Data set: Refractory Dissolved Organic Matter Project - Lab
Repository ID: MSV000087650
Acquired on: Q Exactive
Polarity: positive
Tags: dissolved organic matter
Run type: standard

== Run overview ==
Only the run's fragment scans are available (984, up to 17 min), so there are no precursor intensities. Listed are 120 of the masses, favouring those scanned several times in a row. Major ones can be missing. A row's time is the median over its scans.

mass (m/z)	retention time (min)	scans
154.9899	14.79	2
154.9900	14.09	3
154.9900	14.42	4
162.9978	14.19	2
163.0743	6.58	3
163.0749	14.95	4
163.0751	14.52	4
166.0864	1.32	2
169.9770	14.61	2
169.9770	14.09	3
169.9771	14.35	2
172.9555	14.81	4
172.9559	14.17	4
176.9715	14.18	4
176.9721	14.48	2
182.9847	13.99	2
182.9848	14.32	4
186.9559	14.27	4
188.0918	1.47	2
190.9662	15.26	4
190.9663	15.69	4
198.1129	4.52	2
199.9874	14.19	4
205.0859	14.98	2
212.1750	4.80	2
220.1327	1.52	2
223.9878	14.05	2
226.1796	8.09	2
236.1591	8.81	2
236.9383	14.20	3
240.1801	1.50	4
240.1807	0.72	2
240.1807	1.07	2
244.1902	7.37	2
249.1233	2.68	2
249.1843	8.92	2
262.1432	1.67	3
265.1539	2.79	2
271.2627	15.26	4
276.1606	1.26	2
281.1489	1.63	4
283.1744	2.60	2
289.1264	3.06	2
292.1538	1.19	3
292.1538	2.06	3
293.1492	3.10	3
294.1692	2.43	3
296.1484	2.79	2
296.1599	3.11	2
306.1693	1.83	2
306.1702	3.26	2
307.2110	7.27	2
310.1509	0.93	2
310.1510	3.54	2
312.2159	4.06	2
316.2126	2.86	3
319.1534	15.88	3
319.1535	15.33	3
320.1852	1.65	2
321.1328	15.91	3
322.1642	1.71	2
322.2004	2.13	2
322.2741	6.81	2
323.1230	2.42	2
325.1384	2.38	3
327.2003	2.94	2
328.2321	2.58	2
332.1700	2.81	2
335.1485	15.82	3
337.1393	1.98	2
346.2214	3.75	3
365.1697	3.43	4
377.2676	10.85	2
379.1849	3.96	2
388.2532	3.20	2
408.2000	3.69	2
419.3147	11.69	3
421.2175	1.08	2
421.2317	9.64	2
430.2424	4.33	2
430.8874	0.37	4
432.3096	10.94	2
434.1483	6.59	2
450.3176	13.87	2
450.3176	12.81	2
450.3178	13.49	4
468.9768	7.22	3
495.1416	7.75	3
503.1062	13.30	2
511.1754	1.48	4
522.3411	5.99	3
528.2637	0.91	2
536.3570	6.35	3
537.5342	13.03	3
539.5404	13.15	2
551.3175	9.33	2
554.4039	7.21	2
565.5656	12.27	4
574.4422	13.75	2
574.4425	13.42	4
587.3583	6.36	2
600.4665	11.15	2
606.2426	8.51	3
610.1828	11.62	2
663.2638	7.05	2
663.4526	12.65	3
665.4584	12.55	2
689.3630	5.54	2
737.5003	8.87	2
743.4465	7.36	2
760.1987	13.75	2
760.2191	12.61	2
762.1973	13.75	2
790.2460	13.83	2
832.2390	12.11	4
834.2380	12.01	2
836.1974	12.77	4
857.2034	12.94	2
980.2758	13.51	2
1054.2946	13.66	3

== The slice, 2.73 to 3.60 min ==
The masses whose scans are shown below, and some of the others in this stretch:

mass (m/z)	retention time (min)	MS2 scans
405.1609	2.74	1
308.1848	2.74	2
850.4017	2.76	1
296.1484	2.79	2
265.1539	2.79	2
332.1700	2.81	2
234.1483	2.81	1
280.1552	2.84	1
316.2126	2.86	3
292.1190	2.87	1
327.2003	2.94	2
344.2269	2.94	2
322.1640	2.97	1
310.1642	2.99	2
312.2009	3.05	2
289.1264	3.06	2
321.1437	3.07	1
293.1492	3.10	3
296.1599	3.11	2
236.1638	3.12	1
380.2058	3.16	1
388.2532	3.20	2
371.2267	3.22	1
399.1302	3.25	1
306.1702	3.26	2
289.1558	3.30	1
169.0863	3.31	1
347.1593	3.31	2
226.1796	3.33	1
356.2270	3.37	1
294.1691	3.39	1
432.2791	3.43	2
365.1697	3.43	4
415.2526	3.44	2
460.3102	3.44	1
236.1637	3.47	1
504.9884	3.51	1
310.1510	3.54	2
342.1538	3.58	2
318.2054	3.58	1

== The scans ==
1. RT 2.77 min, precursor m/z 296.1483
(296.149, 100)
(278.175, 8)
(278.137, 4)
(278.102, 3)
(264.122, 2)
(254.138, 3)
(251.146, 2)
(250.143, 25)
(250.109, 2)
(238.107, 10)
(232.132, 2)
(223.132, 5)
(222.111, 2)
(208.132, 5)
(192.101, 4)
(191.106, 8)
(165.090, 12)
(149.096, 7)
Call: Likely formula C15H21NO5 ([M+H]+, ion C15H22NO5+). (p = 0.94).
Peaks:
  296.149 C15H22NO5+ precursor
  278.137 C15H20NO4+ (H2O lost)
  264.122 C14H18NO4+ (CH4O lost)
  254.138 C13H20NO4+ (C2H2O lost)
  250.143 C14H20NO3+ (CH2O2 lost)
  238.107 C12H16NO4+ (C3H6O lost)
  232.132 C14H18NO2+ (CH2O2 + H2O lost)
  223.132 C13H19O3+ (C2H3NO2 lost)
  222.111 C12H16NO3+ (C3H6O2 lost)
  208.132 C12H18NO2+ (C3H4O3 lost)
  192.101 C11H14NO2+
  191.106 C12H15O2+
  165.090 C10H13O2+
  149.096 C10H13O+

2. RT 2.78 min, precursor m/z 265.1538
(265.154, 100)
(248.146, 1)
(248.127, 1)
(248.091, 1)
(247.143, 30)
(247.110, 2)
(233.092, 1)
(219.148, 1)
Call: Ion formula C14H21N2O3+; adduct and structure open. (p = 1.00).
Peaks:
  265.154 C14H21N2O3+ precursor
  248.127 C14H18NO3+ (NH3 lost)
  247.143 C14H19N2O2+ (H2O lost)
Structure candidates for C14H20N2O3 [M+H]+, most likely first:
  CC(C)C(NC(=O)CNCc1ccccc1)C(=O)O (5%)
  Phenylalanylvaline, CC(C)C(NC(=O)C(N)Cc1ccccc1)C(=O)O (4%)
  Valylphenylalanine, CC(C)C(N)C(=O)NC(Cc1ccccc1)C(=O)O (4%)
  none of these (87%)

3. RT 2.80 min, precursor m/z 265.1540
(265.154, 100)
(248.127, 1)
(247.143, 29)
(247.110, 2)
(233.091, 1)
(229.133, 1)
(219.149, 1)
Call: Ion formula C14H21N2O3+; adduct and structure open. (p = 1.00).
Peaks:
  265.154 C14H21N2O3+ precursor
  248.127 C14H18NO3+ (NH3 lost)
  247.143 C14H19N2O2+ (H2O lost)
Structure candidates for C14H20N2O3 [M+H]+, most likely first:
  CC(C)C(NC(=O)CNCc1ccccc1)C(=O)O (5%)
  Phenylalanylvaline, CC(C)C(NC(=O)C(N)Cc1ccccc1)C(=O)O (4%)
  Valylphenylalanine, CC(C)C(N)C(=O)NC(Cc1ccccc1)C(=O)O (4%)
  none of these (87%)

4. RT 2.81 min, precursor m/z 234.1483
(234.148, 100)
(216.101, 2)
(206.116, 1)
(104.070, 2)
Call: Ion formula C14H20NO2+; adduct and structure open. (p = 0.98).
Peaks:
  234.148 C14H20NO2+ precursor
  206.116 C12H16NO2+ (C2H4 lost)
  104.070 C4H10NO2+

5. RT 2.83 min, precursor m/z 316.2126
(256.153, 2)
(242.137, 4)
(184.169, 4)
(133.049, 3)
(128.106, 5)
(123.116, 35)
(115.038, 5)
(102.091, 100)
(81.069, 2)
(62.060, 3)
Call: Small ions: 128.106 C7H14NO+, 123.116 C9H15+, 102.091 C5H12NO+.

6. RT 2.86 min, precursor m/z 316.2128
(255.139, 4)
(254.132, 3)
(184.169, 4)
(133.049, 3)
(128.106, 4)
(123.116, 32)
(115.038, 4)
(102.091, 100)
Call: Likely formula C16H29NO5 ([M+H]+, ion C16H30NO5+). (p = 0.90).
Peaks:
  184.169 C11H22NO+
  128.106 C7H14NO+
  123.116 C9H15+
  102.091 C5H12NO+
Structure candidates for C16H29NO5 [M+H]+, most likely first:
  COC(=O)CCC(=O)OCCN1C(C)(C)CC(O)CC1(C)C (11%)
  CC1(C)CC(OC(=O)CCCC(=O)O)CC(C)(C)N1CCO (in silico) (3%)
  COC(=O)CCC(=O)OC1CC(C)(C)N(CCO)C(C)(C)C1 (in silico) (3%)
  none of these (83%)

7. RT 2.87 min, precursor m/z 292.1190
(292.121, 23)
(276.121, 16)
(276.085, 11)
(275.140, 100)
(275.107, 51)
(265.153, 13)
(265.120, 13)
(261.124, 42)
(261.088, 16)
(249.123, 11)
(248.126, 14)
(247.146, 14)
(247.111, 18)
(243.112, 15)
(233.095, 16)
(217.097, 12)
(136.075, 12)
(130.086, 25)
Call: Small ions: 136.075 C8H10NO+, 130.086 C6H12NO2+.

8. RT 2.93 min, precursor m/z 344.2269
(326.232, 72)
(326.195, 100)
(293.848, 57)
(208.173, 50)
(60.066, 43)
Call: Ion formula C14H34NO8+; adduct and structure open. A better scan would help confirm this.

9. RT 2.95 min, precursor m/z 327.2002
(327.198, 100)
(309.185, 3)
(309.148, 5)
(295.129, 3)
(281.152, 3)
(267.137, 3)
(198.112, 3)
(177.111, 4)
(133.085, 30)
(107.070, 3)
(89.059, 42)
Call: Formula candidates: C14H31O8+ 0.65. Top candidate: [M+H]+ of C14H30O8. Under C14H31O8+: assigned ions: 177.111 C8H17O4+, 133.085 C6H13O3+, 107.070 C4H11O3+, 89.059 C4H9O2+.

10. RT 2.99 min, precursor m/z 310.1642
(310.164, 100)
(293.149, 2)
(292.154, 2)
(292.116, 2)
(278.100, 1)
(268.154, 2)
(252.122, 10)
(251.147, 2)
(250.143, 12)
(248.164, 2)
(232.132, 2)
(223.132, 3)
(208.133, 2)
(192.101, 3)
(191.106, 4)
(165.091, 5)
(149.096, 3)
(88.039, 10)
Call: Ion formula C16H24NO5+; adduct and structure open. (p = 1.00).
Peaks:
  310.164 C16H24NO5+ precursor
  292.154 C16H22NO4+ (H2O lost)
  268.154 C14H22NO4+ (C2H2O lost)
  252.122 C13H18NO4+ (C3H6O lost)
  250.143 C14H20NO3+ (C2H4O2 lost)
  248.164 C15H22NO2+ (CH2O3 lost)
  232.132 C14H18NO2+ (C2H6O3 lost)
  223.132 C13H19O3+ (C3H5NO2 lost)
  208.133 C12H18NO2+
  192.101 C11H14NO2+
  191.106 C12H15O2+
  165.091 C10H13O2+
  149.096 C10H13O+
  88.039 C3H6NO2+

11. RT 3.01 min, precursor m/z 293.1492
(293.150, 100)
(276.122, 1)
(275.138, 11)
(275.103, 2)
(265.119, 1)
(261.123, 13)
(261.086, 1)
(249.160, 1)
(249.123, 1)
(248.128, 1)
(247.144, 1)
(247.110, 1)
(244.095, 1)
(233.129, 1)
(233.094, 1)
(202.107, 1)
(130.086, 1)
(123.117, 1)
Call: Ion formula probably C15H21N2O4+. (p = 0.84).
Peaks:
  293.150 C15H21N2O4+ precursor
  276.122 C15H18NO4+ (NH3 lost)
  275.138 C15H19N2O3+ (H2O lost)
  261.123 C14H17N2O3+ (CH4O lost)
  244.095 C14H14NO3+
  202.107 C9H16NO4+ (C6H5N lost)
  130.086 C6H12NO2+
  123.117 C9H15+

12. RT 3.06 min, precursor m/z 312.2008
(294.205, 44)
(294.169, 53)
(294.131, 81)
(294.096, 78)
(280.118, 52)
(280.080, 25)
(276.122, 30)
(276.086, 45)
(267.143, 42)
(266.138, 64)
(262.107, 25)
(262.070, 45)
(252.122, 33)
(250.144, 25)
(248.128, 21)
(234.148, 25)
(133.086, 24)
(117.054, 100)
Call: Ion formula probably C13H30NO7+. A better scan would help confirm this.

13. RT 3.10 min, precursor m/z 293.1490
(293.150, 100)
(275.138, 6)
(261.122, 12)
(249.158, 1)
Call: Likely formula C15H20N2O4 ([M+H]+, ion C15H21N2O4+). (p = 0.94).
Peaks:
  293.150 C15H21N2O4+ precursor
  275.138 C15H19N2O3+ (H2O lost)
  261.122 C14H17N2O3+ (CH4O lost)
  249.158 C14H21N2O2+ (CO2 lost)

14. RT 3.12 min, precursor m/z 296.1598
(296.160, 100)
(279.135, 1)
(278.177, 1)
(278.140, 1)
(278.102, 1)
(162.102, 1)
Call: Ion formula probably C14H22N3O4+.

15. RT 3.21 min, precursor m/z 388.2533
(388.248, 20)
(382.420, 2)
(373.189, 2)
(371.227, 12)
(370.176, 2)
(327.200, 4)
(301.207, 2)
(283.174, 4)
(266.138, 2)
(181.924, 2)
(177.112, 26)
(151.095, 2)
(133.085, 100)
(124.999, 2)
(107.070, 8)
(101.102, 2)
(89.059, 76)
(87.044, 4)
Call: [M+NH4]+ of C16H34O9, probably Octaethylene glycol, OCCOCCOCCOCCOCCOCCOCCOCCO. (p = 0.89). Class: Organooxygen compounds.
Peaks:
  388.248 C16H38NO9+ precursor
  371.227 C16H35O9+ (NH3 lost)
  327.200 C14H31O8+ (C2H7NO lost)
  177.112 C8H17O4+
  133.085 C6H13O3+
  107.070 C4H11O3+
  89.059 C4H9O2+
Structure candidates for C16H34O9 [M+NH4]+, most likely first:
  Octaethylene glycol, OCCOCCOCCOCCOCCOCCOCCOCCO (89%)
  none of these (11%)

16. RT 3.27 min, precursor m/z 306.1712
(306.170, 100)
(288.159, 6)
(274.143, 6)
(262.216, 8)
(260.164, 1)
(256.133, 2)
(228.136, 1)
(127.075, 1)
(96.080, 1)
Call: Neutral losses: H2O to 288.159, CH4O to 274.143. Small ions: 127.075 C7H11O2+, 96.080 C6H10N+.

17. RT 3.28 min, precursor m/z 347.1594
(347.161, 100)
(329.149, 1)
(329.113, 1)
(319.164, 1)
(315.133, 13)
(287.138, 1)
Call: Ion formula C18H23N2O5+; adduct and structure open. (p = 0.99).
Peaks:
  347.161 C18H23N2O5+ precursor
  329.149 C18H21N2O4+ (H2O lost)
  319.164 C17H23N2O4+ (CO lost)
  315.133 C17H19N2O4+ (CH4O lost)
  287.138 C16H19N2O3+ (C2H4O2 lost)

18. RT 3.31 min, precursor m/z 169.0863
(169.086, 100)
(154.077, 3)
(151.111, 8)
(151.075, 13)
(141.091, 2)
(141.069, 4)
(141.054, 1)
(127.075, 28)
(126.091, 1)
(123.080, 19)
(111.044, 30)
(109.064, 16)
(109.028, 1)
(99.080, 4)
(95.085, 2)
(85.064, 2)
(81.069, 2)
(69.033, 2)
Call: Likely formula C9H12O3 ([M+H]+, ion C9H13O3+). (p = 0.82).
Peaks:
  169.086 C9H13O3+ precursor
  151.075 C9H11O2+ (H2O lost)
  141.091 C8H13O2+ (CO lost)
  141.054 C7H9O3+ (C2H4 lost)
  127.075 C7H11O2+ (C2H2O lost)
  123.080 C8H11O+ (CH2O2 lost)
  111.044 C6H7O2+ (C3H6O lost)
  109.064 C7H9O+ (C2H4O2 lost)
  99.080 C6H11O+ (C3H2O2 lost)
  95.085 C7H11+ (C2H2O3 lost)
  85.064 C5H9O+ (C4H4O2 lost)
  81.069 C6H9+ (C3H4O3 lost)
  69.033 C4H5O+
Structure candidates for C9H12O3 [M+H]+, most likely first:
  3-methyl-2-(3-oxobutyl)-2H-furan-5-one, CC(=O)CCC1OC(=O)C=C1C (11%)
  3,5-dimethyl-5-(2-oxopropyl)furan-2-one, CC(=O)CC1(C)C=C(C)C(=O)O1 (4%)
  8-oxaspiro[4.5]decane-7,9-dione, O=C1CC2(CCCC2)CC(=O)O1 (3%)
  none of these (82%)

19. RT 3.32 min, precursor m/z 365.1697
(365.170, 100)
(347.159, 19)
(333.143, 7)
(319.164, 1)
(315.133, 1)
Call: Likely formula C18H24N2O6 ([M+H]+, ion C18H25N2O6+). (p = 0.78).
Peaks:
  365.170 C18H25N2O6+ precursor
  347.159 C18H23N2O5+ (H2O lost)
  333.143 C17H21N2O5+ (CH4O lost)
  319.164 C17H23N2O4+ (CH2O2 lost)
  315.133 C17H19N2O4+

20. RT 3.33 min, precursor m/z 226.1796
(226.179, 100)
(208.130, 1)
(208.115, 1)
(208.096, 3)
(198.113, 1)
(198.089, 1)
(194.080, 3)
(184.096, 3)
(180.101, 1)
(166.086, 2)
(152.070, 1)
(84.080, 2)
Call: Ion formula probably C13H24NO2+. The call may need more than this one scan.

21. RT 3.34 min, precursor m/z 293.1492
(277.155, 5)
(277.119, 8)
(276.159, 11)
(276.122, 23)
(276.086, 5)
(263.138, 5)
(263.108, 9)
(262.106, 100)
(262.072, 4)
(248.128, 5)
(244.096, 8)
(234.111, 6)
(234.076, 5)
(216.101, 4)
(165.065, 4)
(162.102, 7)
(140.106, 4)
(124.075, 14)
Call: Ion formula C15H21N2O4+; adduct and structure open. (p = 0.94).
Peaks:
  276.122 C15H18NO4+ (NH3 lost)
  263.138 C14H19N2O3+ (CH2O lost)
  262.106 C14H16NO4+ (CH5N lost)
  248.128 C14H18NO3+ (CH3NO lost)
  244.096 C14H14NO3+
  234.111 C13H16NO3+ (C2H5NO lost)
  140.106 C8H14NO+
  124.075 C7H10NO+

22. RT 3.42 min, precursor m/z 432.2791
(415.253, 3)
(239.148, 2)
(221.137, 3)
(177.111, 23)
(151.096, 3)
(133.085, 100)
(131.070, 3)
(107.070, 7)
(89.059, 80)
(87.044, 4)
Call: [M+NH4]+ of C18H38O10, probably Nonaethylene glycol, OCCOCCOCCOCCOCCOCCOCCOCCOCCO. (p = 0.88).
Peaks:
  177.111 C8H17O4+
  133.085 C6H13O3+
  107.070 C4H11O3+
  89.059 C4H9O2+
Structure candidates for C18H38O10 [M+NH4]+, most likely first:
  Nonaethylene glycol, OCCOCCOCCOCCOCCOCCOCCOCCOCCO (88%)
  none of these (12%)

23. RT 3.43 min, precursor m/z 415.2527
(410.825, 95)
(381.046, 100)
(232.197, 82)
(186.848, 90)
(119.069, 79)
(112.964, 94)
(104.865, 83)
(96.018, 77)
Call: Appears at about the same time as scan 22, and the two masses fit one molecule, C18H38O10, as [M+NH4]+ there and [M+H]+ here. The ion is then C18H39O10+.

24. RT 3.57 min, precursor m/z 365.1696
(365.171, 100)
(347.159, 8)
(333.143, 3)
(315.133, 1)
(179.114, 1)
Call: Likely formula C18H24N2O6 ([M+H]+, ion C18H25N2O6+). (p = 0.78).
Peaks:
  365.171 C18H25N2O6+ precursor
  347.159 C18H23N2O5+ (H2O lost)
  333.143 C17H21N2O5+ (CH4O lost)
  315.133 C17H19N2O4+

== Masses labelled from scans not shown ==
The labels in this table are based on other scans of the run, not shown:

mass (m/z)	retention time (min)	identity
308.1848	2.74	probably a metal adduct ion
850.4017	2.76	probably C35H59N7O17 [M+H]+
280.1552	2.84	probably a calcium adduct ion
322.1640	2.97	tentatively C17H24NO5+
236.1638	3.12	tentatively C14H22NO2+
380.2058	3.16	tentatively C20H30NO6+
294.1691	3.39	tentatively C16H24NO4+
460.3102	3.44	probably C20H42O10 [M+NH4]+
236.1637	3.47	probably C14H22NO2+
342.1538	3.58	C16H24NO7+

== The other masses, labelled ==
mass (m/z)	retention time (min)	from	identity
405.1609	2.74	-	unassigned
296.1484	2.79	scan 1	probably C15H21NO5 [M+H]+
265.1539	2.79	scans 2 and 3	C14H21N2O3+
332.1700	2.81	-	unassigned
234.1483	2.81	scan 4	C14H20NO2+
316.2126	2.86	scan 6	probably C16H29NO5 [M+H]+
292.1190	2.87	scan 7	unassigned
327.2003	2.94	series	likely a PEG-type polymer or detergent, one of a series 44.026 Da apart in neutral mass
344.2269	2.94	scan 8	probably C14H34NO8+
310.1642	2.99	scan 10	C16H24NO5+
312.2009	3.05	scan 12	tentatively C13H30NO7+
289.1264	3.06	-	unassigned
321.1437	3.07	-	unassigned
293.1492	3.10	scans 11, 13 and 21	probably C15H20N2O4 [M+H]+
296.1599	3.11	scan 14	tentatively C14H22N3O4+
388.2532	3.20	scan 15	likely Octaethylene glycol, C16H34O9 [M+NH4]+, usually a lab contaminant
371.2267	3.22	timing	probably [M+H]+ of the molecule that gives 388.2532 (likely Octaethylene glycol), usually a lab contaminant
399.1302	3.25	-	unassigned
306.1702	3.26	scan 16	unassigned
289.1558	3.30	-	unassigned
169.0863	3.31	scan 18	probably C9H12O3 [M+H]+
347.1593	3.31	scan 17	C18H23N2O5+
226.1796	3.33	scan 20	tentatively C13H24NO2+
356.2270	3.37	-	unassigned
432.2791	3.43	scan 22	likely Nonaethylene glycol, C18H38O10 [M+NH4]+, usually a lab contaminant
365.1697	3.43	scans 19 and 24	probably C18H24N2O6 [M+H]+
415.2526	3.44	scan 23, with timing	probably [M+H]+ of the molecule that gives 432.2791 (likely Nonaethylene glycol), usually a lab contaminant
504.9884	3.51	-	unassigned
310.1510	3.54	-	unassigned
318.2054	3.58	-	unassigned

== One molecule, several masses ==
- At 3.20 min, 2 masses probably come from one molecule, likely Octaethylene glycol (C16H34O9), usually a lab contaminant: 388.2532 [M+NH4]+ and 371.2267 [M+H]+.
- At 3.43 min, 2 masses probably come from one molecule, likely Nonaethylene glycol (C18H38O10), usually a lab contaminant: 432.2791 [M+NH4]+ and 415.2526 [M+H]+.